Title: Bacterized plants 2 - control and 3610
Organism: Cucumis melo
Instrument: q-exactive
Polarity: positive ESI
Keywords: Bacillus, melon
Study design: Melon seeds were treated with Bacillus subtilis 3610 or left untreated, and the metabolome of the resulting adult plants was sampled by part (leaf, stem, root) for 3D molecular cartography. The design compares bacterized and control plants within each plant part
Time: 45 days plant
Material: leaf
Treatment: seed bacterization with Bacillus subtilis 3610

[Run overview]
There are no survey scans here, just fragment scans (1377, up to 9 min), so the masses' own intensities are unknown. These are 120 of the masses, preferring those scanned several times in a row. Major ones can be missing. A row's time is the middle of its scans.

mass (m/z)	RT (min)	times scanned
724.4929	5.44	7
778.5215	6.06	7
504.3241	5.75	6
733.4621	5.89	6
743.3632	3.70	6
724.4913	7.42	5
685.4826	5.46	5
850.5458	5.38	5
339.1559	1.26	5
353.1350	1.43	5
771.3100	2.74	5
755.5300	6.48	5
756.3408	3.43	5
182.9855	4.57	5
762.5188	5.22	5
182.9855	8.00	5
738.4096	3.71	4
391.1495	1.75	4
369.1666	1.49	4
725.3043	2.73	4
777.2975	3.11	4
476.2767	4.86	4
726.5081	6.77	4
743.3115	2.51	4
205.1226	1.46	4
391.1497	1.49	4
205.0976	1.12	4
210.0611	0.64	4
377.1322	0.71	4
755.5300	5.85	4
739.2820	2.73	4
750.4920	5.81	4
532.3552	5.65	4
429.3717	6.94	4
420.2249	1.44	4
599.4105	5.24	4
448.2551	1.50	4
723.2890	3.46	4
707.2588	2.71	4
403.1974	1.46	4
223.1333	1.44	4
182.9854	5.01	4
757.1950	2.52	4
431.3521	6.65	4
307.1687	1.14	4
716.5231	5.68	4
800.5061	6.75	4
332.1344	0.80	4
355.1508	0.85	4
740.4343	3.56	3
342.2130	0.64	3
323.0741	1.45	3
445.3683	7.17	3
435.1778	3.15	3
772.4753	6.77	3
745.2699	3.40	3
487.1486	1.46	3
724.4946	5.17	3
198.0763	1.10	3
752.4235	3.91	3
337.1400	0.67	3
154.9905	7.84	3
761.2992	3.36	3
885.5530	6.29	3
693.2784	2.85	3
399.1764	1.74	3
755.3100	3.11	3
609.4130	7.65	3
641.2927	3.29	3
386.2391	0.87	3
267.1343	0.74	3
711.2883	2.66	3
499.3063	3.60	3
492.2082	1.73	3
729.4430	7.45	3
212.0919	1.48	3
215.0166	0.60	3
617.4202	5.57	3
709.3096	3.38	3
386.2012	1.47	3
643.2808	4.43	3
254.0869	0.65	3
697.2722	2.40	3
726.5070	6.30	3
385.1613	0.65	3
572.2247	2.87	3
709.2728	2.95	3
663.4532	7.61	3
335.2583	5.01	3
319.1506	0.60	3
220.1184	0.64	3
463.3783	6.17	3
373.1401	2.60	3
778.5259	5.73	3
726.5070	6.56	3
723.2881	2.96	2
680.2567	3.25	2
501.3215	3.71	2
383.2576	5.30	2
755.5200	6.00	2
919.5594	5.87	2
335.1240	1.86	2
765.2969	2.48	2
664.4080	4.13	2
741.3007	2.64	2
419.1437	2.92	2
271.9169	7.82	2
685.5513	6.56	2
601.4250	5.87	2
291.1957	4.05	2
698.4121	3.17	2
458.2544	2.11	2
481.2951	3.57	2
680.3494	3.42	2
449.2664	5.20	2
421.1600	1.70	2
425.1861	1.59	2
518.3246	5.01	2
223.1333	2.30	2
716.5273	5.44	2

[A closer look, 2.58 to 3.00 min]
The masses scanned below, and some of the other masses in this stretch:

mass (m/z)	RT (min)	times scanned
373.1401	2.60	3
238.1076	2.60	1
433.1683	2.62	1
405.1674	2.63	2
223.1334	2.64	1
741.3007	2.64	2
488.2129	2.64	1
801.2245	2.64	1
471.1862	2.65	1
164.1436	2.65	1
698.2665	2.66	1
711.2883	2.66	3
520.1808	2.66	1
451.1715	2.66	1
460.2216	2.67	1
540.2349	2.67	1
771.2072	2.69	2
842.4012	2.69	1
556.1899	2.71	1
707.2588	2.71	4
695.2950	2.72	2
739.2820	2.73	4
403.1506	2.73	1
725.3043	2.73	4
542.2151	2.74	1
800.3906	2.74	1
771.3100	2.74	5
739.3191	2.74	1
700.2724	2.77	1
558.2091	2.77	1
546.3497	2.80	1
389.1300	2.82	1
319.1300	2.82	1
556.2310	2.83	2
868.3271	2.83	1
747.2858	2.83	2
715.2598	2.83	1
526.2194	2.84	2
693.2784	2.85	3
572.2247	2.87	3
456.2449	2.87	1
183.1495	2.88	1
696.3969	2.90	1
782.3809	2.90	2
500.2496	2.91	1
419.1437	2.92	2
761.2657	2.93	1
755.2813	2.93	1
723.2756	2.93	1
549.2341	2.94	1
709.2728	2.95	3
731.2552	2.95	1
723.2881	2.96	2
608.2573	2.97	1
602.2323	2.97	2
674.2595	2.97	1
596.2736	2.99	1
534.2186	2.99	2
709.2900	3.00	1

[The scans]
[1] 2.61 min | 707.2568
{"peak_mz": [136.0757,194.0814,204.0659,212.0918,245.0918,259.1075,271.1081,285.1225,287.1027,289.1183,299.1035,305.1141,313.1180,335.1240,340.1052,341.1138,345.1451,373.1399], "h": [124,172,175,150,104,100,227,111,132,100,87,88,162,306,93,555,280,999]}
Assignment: Best ion formula, uncertain: C35H39N4O12+. (p = 0.51).
Fragment ions: 136.0757 = C8H10NO+ | 194.0814 = C10H12NO3+ | 204.0659 = C11H10NO3+ | 212.0918 = C10H14NO4+ | 245.0918 = C13H13N2O3+ | 259.1075 = C14H15N2O3+ | 271.1081 = C15H15N2O3+ | 287.1027 = C15H15N2O4+ | 289.1183 = C15H17N2O4+ | 299.1035 = C16H15N2O4+ | 305.1141 = C15H17N2O5+ | 313.1180 = C17H17N2O4+ | 335.1240 = C16H19N2O6+ | 341.1138 = C18H17N2O5+ | 345.1451 = C18H21N2O5+ | 373.1399 = C19H21N2O6+

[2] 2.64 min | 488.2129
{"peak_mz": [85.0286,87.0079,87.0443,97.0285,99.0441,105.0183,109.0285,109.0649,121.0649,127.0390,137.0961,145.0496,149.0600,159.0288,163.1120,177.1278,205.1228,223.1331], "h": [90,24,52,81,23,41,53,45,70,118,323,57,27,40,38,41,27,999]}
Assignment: Likely formula C22H30O11 ([M+NH4]+, ion C22H34NO11+). (p = 0.97).
Fragment ions: 85.0286 = C4H5O2+ | 87.0443 = C4H7O2+ | 97.0285 = C5H5O2+ | 105.0183 = C3H5O4+ | 109.0285 = C6H5O2+ | 109.0649 = C7H9O+ | 121.0649 = C8H9O+ | 127.0390 = C6H7O3+ | 137.0961 = C9H13O+ | 145.0496 = C6H9O4+ | 177.1278 = C12H17O+ | 223.1331 = C13H19O3+

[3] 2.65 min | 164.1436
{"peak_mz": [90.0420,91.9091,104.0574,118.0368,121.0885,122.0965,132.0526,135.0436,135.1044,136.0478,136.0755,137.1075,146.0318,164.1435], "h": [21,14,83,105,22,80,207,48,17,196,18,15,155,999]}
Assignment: Neutral losses: C3H6 to 122.0965. By mass alone: 122.0965 C8H12N+.

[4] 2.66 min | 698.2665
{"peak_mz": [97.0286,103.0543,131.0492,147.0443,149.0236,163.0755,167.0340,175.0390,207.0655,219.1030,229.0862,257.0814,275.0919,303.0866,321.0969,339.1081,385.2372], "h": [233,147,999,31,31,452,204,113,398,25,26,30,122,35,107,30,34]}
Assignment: Likely formula C32H40O16 ([M+NH4]+, ion C32H44NO16+). (p = 0.95).
Fragment ions: 97.0286 = C5H5O2+ | 103.0543 = C8H7+ | 131.0492 = C9H7O+ | 163.0755 = C10H11O2+ | 167.0340 = C8H7O4+ | 175.0390 = C10H7O3+ | 207.0655 = C11H11O4+ | 275.0919 = C15H15O5+ | 321.0969 = C16H17O7+

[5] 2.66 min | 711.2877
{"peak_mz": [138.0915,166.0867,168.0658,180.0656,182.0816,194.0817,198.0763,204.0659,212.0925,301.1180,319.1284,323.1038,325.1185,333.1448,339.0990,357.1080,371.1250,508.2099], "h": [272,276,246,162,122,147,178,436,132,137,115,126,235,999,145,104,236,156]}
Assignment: Best ion formula, uncertain: C35H43N4O12+. This ion alone may not settle the call. (p = 0.65).
Fragment ions: 138.0915 = C8H12NO+ | 166.0867 = C9H12NO2+ | 168.0658 = C8H10NO3+ | 180.0656 = C9H10NO3+ | 182.0816 = C9H12NO3+ | 194.0817 = C10H12NO3+ | 198.0763 = C9H12NO4+ | 204.0659 = C11H10NO3+ | 212.0925 = C10H14NO4+ | 301.1180 = C16H17N2O4+ | 319.1284 = C16H19N2O5+ | 325.1185 = C18H17N2O4+ | 333.1448 = C17H21N2O5+ | 357.1080 = C18H17N2O6+ | 371.1250 = C19H19N2O6+

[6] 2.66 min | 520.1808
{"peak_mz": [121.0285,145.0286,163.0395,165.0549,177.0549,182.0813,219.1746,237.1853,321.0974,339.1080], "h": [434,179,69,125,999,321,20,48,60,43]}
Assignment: Likely formula C25H29NO11 ([M+H]+, ion C25H30NO11+). (p = 0.98). Likely class: Cinnamic acids and derivatives.
Fragment ions: 121.0285 = C7H5O2+ | 145.0286 = C9H5O2+ | 163.0395 = C9H7O3+ | 165.0549 = C9H9O3+ | 177.0549 = C10H9O3+ | 182.0813 = C9H12NO3+ | 237.1853 = C15H25O2+ | 321.0974 = C16H17O7+ | 339.1080 = C16H19O8+

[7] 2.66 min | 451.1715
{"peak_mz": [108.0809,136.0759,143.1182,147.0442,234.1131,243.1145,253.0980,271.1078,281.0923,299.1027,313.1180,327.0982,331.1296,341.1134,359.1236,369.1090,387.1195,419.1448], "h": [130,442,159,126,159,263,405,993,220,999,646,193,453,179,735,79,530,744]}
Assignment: Likely formula C21H26N2O9 ([M+H]+, ion C21H27N2O9+). (p = 0.85).
Fragment ions: 108.0809 = C7H10N+ | 136.0759 = C8H10NO+ | 143.1182 = C7H15N2O+ | 147.0442 = C9H7O2+ | 234.1131 = C13H16NO3+ | 253.0980 = C15H13N2O2+ | 271.1078 = C15H15N2O3+ | 299.1027 = C16H15N2O4+ | 313.1180 = C17H17N2O4+ | 331.1296 = C17H19N2O5+ | 341.1134 = C18H17N2O5+ | 359.1236 = C18H19N2O6+ | 369.1090 = C19H17N2O6+ | 387.1195 = C19H19N2O7+ | 419.1448 = C20H23N2O8+

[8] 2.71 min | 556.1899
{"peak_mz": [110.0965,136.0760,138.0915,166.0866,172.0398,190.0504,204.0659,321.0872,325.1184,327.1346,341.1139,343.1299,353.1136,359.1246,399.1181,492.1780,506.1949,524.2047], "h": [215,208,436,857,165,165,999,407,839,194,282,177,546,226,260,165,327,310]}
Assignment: By mass alone: 166.0866 C9H12NO2+, 138.0915 C8H12NO+, 136.0760 C8H10NO+, 110.0965 C7H12N+.

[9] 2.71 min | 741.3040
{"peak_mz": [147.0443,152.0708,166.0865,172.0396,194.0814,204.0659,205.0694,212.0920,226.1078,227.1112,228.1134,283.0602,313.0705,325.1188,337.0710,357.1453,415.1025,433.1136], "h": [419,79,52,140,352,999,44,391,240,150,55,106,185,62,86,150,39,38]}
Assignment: By mass alone: 166.0865 C9H12NO2+, 152.0708 C8H10NO2+.

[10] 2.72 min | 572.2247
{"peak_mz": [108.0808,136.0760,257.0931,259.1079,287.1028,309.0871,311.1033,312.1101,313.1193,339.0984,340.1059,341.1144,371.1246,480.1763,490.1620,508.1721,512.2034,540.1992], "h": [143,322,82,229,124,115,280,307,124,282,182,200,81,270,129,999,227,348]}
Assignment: Neutral losses: CH4O to 540.1992, C2H4O2 to 512.2034. By mass alone: 136.0760 C8H10NO+, 108.0808 C7H10N+. Ranked ion formulas (unconfirmed): C28H34N3O10+, score 0.30.

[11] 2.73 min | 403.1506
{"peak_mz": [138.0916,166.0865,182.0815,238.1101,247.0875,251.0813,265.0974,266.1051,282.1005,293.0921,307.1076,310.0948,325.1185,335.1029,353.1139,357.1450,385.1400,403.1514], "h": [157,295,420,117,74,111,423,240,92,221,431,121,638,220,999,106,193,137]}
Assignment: Best ion formula, uncertain: C20H23N2O7+. A better scan would help confirm this. (p = 0.89).
Fragment ions: 138.0916 = C8H12NO+ | 166.0865 = C9H12NO2+ | 182.0815 = C9H12NO3+ | 238.1101 = C15H14N2O+• | 251.0813 = C15H11N2O2+ | 265.0974 = C16H13N2O2+ | 266.1051 = C16H14N2O2+• | 293.0921 = C17H13N2O3+ | 307.1076 = C18H15N2O3+ | 310.0948 = C17H14N2O4+• | 325.1185 = C18H17N2O4+ | 335.1029 = C19H15N2O4+ | 353.1139 = C19H17N2O5+ | 357.1450 = C19H21N2O5+ | 385.1400 = C20H21N2O6+ | 403.1514 = precursor

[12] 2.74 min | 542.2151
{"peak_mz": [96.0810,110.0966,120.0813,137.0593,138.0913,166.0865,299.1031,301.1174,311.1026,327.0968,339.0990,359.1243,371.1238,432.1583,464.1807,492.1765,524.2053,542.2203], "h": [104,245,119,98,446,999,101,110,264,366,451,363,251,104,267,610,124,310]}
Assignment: Likely formula C27H31N3O9 ([M+H]+, ion C27H32N3O9+). (p = 0.96).
Fragment ions: 96.0810 = C6H10N+ | 110.0966 = C7H12N+ | 120.0813 = C8H10N+ | 137.0593 = C8H9O2+ | 138.0913 = C8H12NO+ | 166.0865 = C9H12NO2+ | 299.1031 = C16H15N2O4+ | 311.1026 = C17H15N2O4+ | 339.0990 = C18H15N2O5+ | 359.1243 = C18H19N2O6+ | 371.1238 = C19H19N2O6+ | 432.1583 = C26H24O6+• | 464.1807 = C25H26N3O6+ | 492.1765 = C26H26N3O7+ | 542.2203 = precursor

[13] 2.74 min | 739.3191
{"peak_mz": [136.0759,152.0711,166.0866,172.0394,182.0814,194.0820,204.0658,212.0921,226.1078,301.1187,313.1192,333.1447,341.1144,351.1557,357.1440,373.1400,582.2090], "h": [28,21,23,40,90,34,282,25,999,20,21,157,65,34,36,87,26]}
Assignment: Ranked ion formulas (unconfirmed): C37H47N4O12+, score 0.09.

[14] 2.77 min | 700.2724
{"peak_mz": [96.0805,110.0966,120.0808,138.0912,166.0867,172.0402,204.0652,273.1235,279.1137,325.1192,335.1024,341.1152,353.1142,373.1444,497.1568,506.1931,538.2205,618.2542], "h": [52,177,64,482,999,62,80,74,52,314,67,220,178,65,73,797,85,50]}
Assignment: Best ion formula, uncertain: C34H42N3O13+. (p = 0.73).
Fragment ions: 96.0805 = C6H10N+ | 110.0966 = C7H12N+ | 120.0808 = C8H10N+ | 138.0912 = C8H12NO+ | 166.0867 = C9H12NO2+ | 172.0402 = C10H6NO2+ | 204.0652 = C11H10NO3+ | 273.1235 = C15H17N2O3+ | 279.1137 = C17H15N2O2+ | 325.1192 = C18H17N2O4+ | 335.1024 = C19H15N2O4+ | 341.1152 = C21H15N3O2+• | 353.1142 = C19H17N2O5+ | 373.1444 = C24H21O4+ | 497.1568 = C25H25N2O9+ | 506.1931 = C27H28N3O7+ | 618.2542 = C31H40NO12+

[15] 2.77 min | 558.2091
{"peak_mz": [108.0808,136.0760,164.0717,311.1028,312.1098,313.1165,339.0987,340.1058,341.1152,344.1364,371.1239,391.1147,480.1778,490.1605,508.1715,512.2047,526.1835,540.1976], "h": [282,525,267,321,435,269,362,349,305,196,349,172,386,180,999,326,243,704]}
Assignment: Neutral losses: H2O to 540.1976, CH4O to 526.1835, CH2O2 to 512.2047. By mass alone: 136.0760 C8H10NO+, 108.0808 C7H10N+.

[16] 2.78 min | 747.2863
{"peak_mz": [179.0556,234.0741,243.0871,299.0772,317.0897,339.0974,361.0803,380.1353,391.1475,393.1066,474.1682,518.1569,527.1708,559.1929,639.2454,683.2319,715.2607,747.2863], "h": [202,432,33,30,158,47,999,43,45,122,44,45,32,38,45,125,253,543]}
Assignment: Best ion formula, uncertain: C36H44N4NaO12+. This ion alone may not settle the call. (p = 0.66).
Fragment ions: 234.0741 = C10H13NNaO4+ | 317.0897 = C17H14N2NaO3+ | 339.0974 = C18H15N2O5+ | 361.0803 = C18H14N2NaO5+ | 380.1353 = C18H22NO8+ | 393.1066 = C19H18N2NaO6+ | 474.1682 = C29H25NNaO4+ | 518.1569 = C27H24N3O8+ | 715.2607 = C35H40N4NaO11+ | 747.2863 = precursor

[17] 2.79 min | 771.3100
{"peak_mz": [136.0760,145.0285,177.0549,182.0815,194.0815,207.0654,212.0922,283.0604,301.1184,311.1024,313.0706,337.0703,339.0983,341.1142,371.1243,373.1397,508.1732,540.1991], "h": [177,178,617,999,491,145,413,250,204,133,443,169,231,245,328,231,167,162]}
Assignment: By mass alone: 136.0760 C8H10NO+.

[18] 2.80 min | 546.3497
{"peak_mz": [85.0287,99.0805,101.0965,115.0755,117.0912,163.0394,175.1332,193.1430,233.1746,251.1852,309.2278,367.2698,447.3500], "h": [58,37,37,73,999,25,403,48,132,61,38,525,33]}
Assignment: Likely formula C24H48O12 ([M+NH4]+, ion C24H52NO12+). (p = 0.95).
Chance of each structure for C24H48O12 [M+NH4]+: CC(CO)OCC(C)OCC(C)OCC(C)OCC(C)OCC(C)OC1OC(CO)C(O)C(O)C1O (in silico): 0.08 | CC(O)COC(C)COC(C)COC(C)COC(C)COC(C)COC1OC(CO)C(O)C(O)C1O (in silico): 0.08 | something else: 0.84
Fragment ions: 85.0287 = C4H5O2+ | 115.0755 = C6H11O2+ | 117.0912 = C6H13O2+ | 175.1332 = C9H19O3+ | 193.1430 = C9H21O4+ | 233.1746 = C12H25O4+ | 251.1852 = C12H27O5+ | 367.2698 = C18H39O7+

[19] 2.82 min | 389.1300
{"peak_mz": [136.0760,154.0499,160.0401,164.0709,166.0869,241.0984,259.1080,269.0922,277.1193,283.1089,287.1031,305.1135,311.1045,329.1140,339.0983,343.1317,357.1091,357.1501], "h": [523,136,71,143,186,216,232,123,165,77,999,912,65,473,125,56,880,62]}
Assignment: By mass alone: 166.0869 C9H12NO2+, 154.0499 C7H8NO3+, 136.0760 C8H10NO+.

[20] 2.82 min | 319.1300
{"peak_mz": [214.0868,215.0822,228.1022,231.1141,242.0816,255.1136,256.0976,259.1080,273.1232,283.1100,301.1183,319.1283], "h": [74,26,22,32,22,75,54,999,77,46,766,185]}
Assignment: Likely formula C16H18N2O5 ([M+H]+, ion C16H19N2O5+). (p = 0.82).
Fragment ions: 214.0868 = C13H12NO2+ | 255.1136 = C15H15N2O2+ | 256.0976 = C15H14NO3+ | 259.1080 = C14H15N2O3+ | 273.1232 = C15H17N2O3+ | 301.1183 = C16H17N2O4+ | 319.1283 = precursor

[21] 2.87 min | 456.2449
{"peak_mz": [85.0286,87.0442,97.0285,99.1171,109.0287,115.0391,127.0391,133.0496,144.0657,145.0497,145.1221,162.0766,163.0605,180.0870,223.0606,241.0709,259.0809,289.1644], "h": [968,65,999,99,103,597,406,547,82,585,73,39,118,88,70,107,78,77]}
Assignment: Likely formula C19H34O11 ([M+NH4]+, ion C19H38NO11+). (p = 0.99).
Fragment ions: 85.0286 = C4H5O2+ | 87.0442 = C4H7O2+ | 97.0285 = C5H5O2+ | 99.1171 = C7H15+ | 109.0287 = C6H5O2+ | 115.0391 = C5H7O3+ | 127.0391 = C6H7O3+ | 133.0496 = C5H9O4+ | 145.0497 = C6H9O4+ | 145.1221 = C8H17O2+ | 163.0605 = C6H11O5+ | 180.0870 = C6H14NO5+ | 223.0606 = C11H11O5+ | 241.0709 = C11H13O6+ | 289.1644 = C14H25O6+

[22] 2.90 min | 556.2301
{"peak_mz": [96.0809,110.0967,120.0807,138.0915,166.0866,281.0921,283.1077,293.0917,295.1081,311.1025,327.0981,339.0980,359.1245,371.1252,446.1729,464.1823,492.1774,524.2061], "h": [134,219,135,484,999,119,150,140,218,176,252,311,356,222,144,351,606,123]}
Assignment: Likely formula C28H33N3O9 ([M+H]+, ion C28H34N3O9+). (p = 0.96).
Fragment ions: 96.0809 = C6H10N+ | 110.0967 = C7H12N+ | 120.0807 = C8H10N+ | 138.0915 = C8H12NO+ | 166.0866 = C9H12NO2+ | 281.0921 = C16H13N2O3+ | 283.1077 = C16H15N2O3+ | 293.0917 = C17H13N2O3+ | 295.1081 = C17H15N2O3+ | 311.1025 = C17H15N2O4+ | 327.0981 = C17H15N2O5+ | 339.0980 = C18H15N2O5+ | 359.1245 = C18H19N2O6+ | 371.1252 = C19H19N2O6+ | 464.1823 = C25H26N3O6+ | 492.1774 = C26H26N3O7+

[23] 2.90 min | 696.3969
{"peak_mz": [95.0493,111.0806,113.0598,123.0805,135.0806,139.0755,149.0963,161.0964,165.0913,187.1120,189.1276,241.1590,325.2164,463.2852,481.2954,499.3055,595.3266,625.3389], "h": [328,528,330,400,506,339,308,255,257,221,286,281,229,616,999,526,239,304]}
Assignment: Likely formula C36H54O12 ([M+NH4]+, ion C36H58NO12+). (p = 0.99). Likely class: Steroids and steroid derivatives.
Chance of each structure for C36H54O12 [M+NH4]+: arvenin III, CC(C)(O)C=CC(=O)C(C)(O)C1C(O)CC2(C)C3CC=C4C(CC(OC5OC(CO)C(O)C(O)C5O)C(=O)C4(C)C)C3(C)C(=O)CC12C: 0.12 | something else: 0.88
Fragment ions: 95.0493 = C6H7O+ | 111.0806 = C7H11O+ | 113.0598 = C6H9O2+ | 123.0805 = C8H11O+ | 135.0806 = C9H11O+ | 139.0755 = C8H11O2+ | 149.0963 = C10H13O+ | 161.0964 = C11H13O+ | 165.0913 = C10H13O2+ | 187.1120 = C13H15O+ | 189.1276 = C13H17O+ | 241.1590 = C17H21O+ | 325.2164 = C22H29O2+ | 499.3055 = C30H43O6+ | 595.3266 = C35H47O8+ | 625.3389 = C36H49O9+

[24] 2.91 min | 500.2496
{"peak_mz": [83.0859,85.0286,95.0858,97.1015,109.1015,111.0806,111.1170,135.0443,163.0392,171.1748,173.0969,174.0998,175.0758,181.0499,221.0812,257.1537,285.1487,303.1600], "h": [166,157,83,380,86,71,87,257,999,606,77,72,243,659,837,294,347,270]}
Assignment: Likely formula C24H34O10 ([M+NH4]+, ion C24H38NO10+). (p = 0.95).
Fragment ions: 83.0859 = C6H11+ | 85.0286 = C4H5O2+ | 95.0858 = C7H11+ | 97.1015 = C7H13+ | 109.1015 = C8H13+ | 111.0806 = C7H11O+ | 111.1170 = C8H15+ | 135.0443 = C8H7O2+ | 163.0392 = C9H7O3+ | 171.1748 = C11H23O+ | 173.0969 = C12H13O+ | 175.0758 = C11H11O2+ | 181.0499 = C9H9O4+ | 221.0812 = C12H13O4+ | 257.1537 = C17H21O2+ | 303.1600 = C18H23O4+

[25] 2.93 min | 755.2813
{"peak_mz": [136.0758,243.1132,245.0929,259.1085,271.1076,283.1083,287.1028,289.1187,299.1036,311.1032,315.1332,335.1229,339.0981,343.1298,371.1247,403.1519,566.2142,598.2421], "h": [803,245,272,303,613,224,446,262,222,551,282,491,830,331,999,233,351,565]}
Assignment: By mass alone: 136.0758 C8H10NO+.

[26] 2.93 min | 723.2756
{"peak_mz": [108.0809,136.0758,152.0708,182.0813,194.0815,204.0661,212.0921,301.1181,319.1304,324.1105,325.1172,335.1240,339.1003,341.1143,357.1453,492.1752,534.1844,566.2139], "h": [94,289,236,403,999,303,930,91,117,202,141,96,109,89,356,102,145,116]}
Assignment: By mass alone: 152.0708 C8H10NO2+, 136.0758 C8H10NO+, 108.0809 C7H10N+.

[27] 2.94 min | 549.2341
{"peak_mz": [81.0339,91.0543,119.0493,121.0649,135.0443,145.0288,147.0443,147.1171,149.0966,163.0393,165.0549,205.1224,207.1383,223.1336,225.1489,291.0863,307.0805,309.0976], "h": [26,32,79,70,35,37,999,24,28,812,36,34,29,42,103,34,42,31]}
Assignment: Likely formula C28H36O11 ([M+H]+, ion C28H37O11+). (p = 0.94).
Chance of each structure for C28H36O11 [M+H]+: CC1=CC(=O)CC(C)(C)C1(O)C=CC(C)OC1OC(COC(=O)C=Cc2ccc(O)c(O)c2)C(O)C(O)C1O: 0.30 | CC(=O)C=CC1=C(C)C(O)C(OC2OC(COC(=O)C=Cc3ccc(O)c(O)c3)C(O)C(O)C2O)CC1(C)C: 0.27 | something else: 0.43
Fragment ions: 119.0493 = C8H7O+ | 121.0649 = C8H9O+ | 147.0443 = C9H7O2+ | 163.0393 = C9H7O3+ | 223.1336 = C13H19O3+ | 225.1489 = C13H21O3+

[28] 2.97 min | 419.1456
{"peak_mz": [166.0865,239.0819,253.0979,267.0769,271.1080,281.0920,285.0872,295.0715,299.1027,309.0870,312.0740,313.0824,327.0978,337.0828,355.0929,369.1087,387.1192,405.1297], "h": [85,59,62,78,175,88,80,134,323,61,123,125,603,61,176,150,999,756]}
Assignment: Best ion formula, uncertain: C20H23N2O8+. (p = 0.63).
Fragment ions: 166.0865 = C9H12NO2+ | 239.0819 = C14H11N2O2+ | 253.0979 = C15H13N2O2+ | 267.0769 = C15H11N2O3+ | 271.1080 = C15H15N2O3+ | 281.0920 = C16H13N2O3+ | 285.0872 = C15H13N2O4+ | 299.1027 = C16H15N2O4+ | 309.0870 = C17H13N2O4+ | 312.0740 = C16H12N2O5+• | 313.0824 = C16H13N2O5+ | 327.0978 = C17H15N2O5+ | 337.0828 = C18H13N2O5+ | 355.0929 = C18H15N2O6+ | 369.1087 = C19H17N2O6+ | 387.1192 = C19H19N2O7+ | 405.1297 = C19H21N2O8+

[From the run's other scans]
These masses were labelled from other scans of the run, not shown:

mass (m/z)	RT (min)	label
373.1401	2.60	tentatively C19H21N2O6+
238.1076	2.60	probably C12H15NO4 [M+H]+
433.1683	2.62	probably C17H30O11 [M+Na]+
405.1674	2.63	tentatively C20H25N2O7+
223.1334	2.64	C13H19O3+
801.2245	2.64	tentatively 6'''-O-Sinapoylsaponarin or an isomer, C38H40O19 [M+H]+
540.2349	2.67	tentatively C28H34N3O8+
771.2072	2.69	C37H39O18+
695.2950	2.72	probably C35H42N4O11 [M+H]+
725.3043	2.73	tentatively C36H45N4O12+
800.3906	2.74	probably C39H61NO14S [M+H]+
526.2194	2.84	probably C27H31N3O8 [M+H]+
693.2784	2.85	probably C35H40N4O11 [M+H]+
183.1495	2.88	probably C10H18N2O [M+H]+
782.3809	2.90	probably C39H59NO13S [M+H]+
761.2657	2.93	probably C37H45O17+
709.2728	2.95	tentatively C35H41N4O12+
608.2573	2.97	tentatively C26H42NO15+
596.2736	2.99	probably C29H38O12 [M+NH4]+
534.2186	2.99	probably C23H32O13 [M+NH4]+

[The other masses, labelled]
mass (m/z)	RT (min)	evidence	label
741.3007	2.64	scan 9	unknown
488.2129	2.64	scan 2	probably C22H30O11 [M+NH4]+
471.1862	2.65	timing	probably [M+H]+ of the molecule that gives 488.2129 (C22H30O11)
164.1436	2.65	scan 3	unknown
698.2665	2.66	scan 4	probably C32H40O16 [M+NH4]+
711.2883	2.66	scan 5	tentatively C35H43N4O12+
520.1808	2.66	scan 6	probably C25H29NO11 [M+H]+
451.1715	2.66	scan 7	probably C21H26N2O9 [M+H]+
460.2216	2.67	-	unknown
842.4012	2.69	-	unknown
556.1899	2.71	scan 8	unknown
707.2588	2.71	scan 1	tentatively C35H39N4O12+
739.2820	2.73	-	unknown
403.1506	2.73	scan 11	tentatively C20H23N2O7+
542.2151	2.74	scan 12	probably C27H31N3O9 [M+H]+
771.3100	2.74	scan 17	unknown
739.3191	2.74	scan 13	unknown
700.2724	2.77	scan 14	tentatively C34H42N3O13+
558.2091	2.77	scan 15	unknown
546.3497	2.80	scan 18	probably C24H48O12 [M+NH4]+
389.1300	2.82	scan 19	unknown
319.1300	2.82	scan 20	probably C16H18N2O5 [M+H]+
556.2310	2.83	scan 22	probably C28H33N3O9 [M+H]+
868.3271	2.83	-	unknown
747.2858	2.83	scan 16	tentatively C36H44N4NaO12+
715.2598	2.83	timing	probably [M+Na]+ of the molecule that gives 693.2784 (C35H40N4O11)
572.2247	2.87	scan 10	unknown
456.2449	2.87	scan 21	probably C19H34O11 [M+NH4]+
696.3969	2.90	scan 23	probably C36H54O12 [M+NH4]+
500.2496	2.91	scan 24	probably C24H34O10 [M+NH4]+
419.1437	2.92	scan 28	tentatively C20H23N2O8+
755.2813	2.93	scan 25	unknown
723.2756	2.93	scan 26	unknown
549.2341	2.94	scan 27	probably C28H36O11 [M+H]+
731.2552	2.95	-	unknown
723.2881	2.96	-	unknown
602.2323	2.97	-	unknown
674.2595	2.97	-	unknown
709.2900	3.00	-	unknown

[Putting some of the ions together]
- At 2.64 min, 2 masses probably come from one molecule, C22H30O11: 488.2129 [M+NH4]+ and 471.1862 [M+H]+.
- At 2.85 min, 2 masses probably come from one molecule, C35H40N4O11: 693.2784 [M+H]+ and 715.2598 [M+Na]+.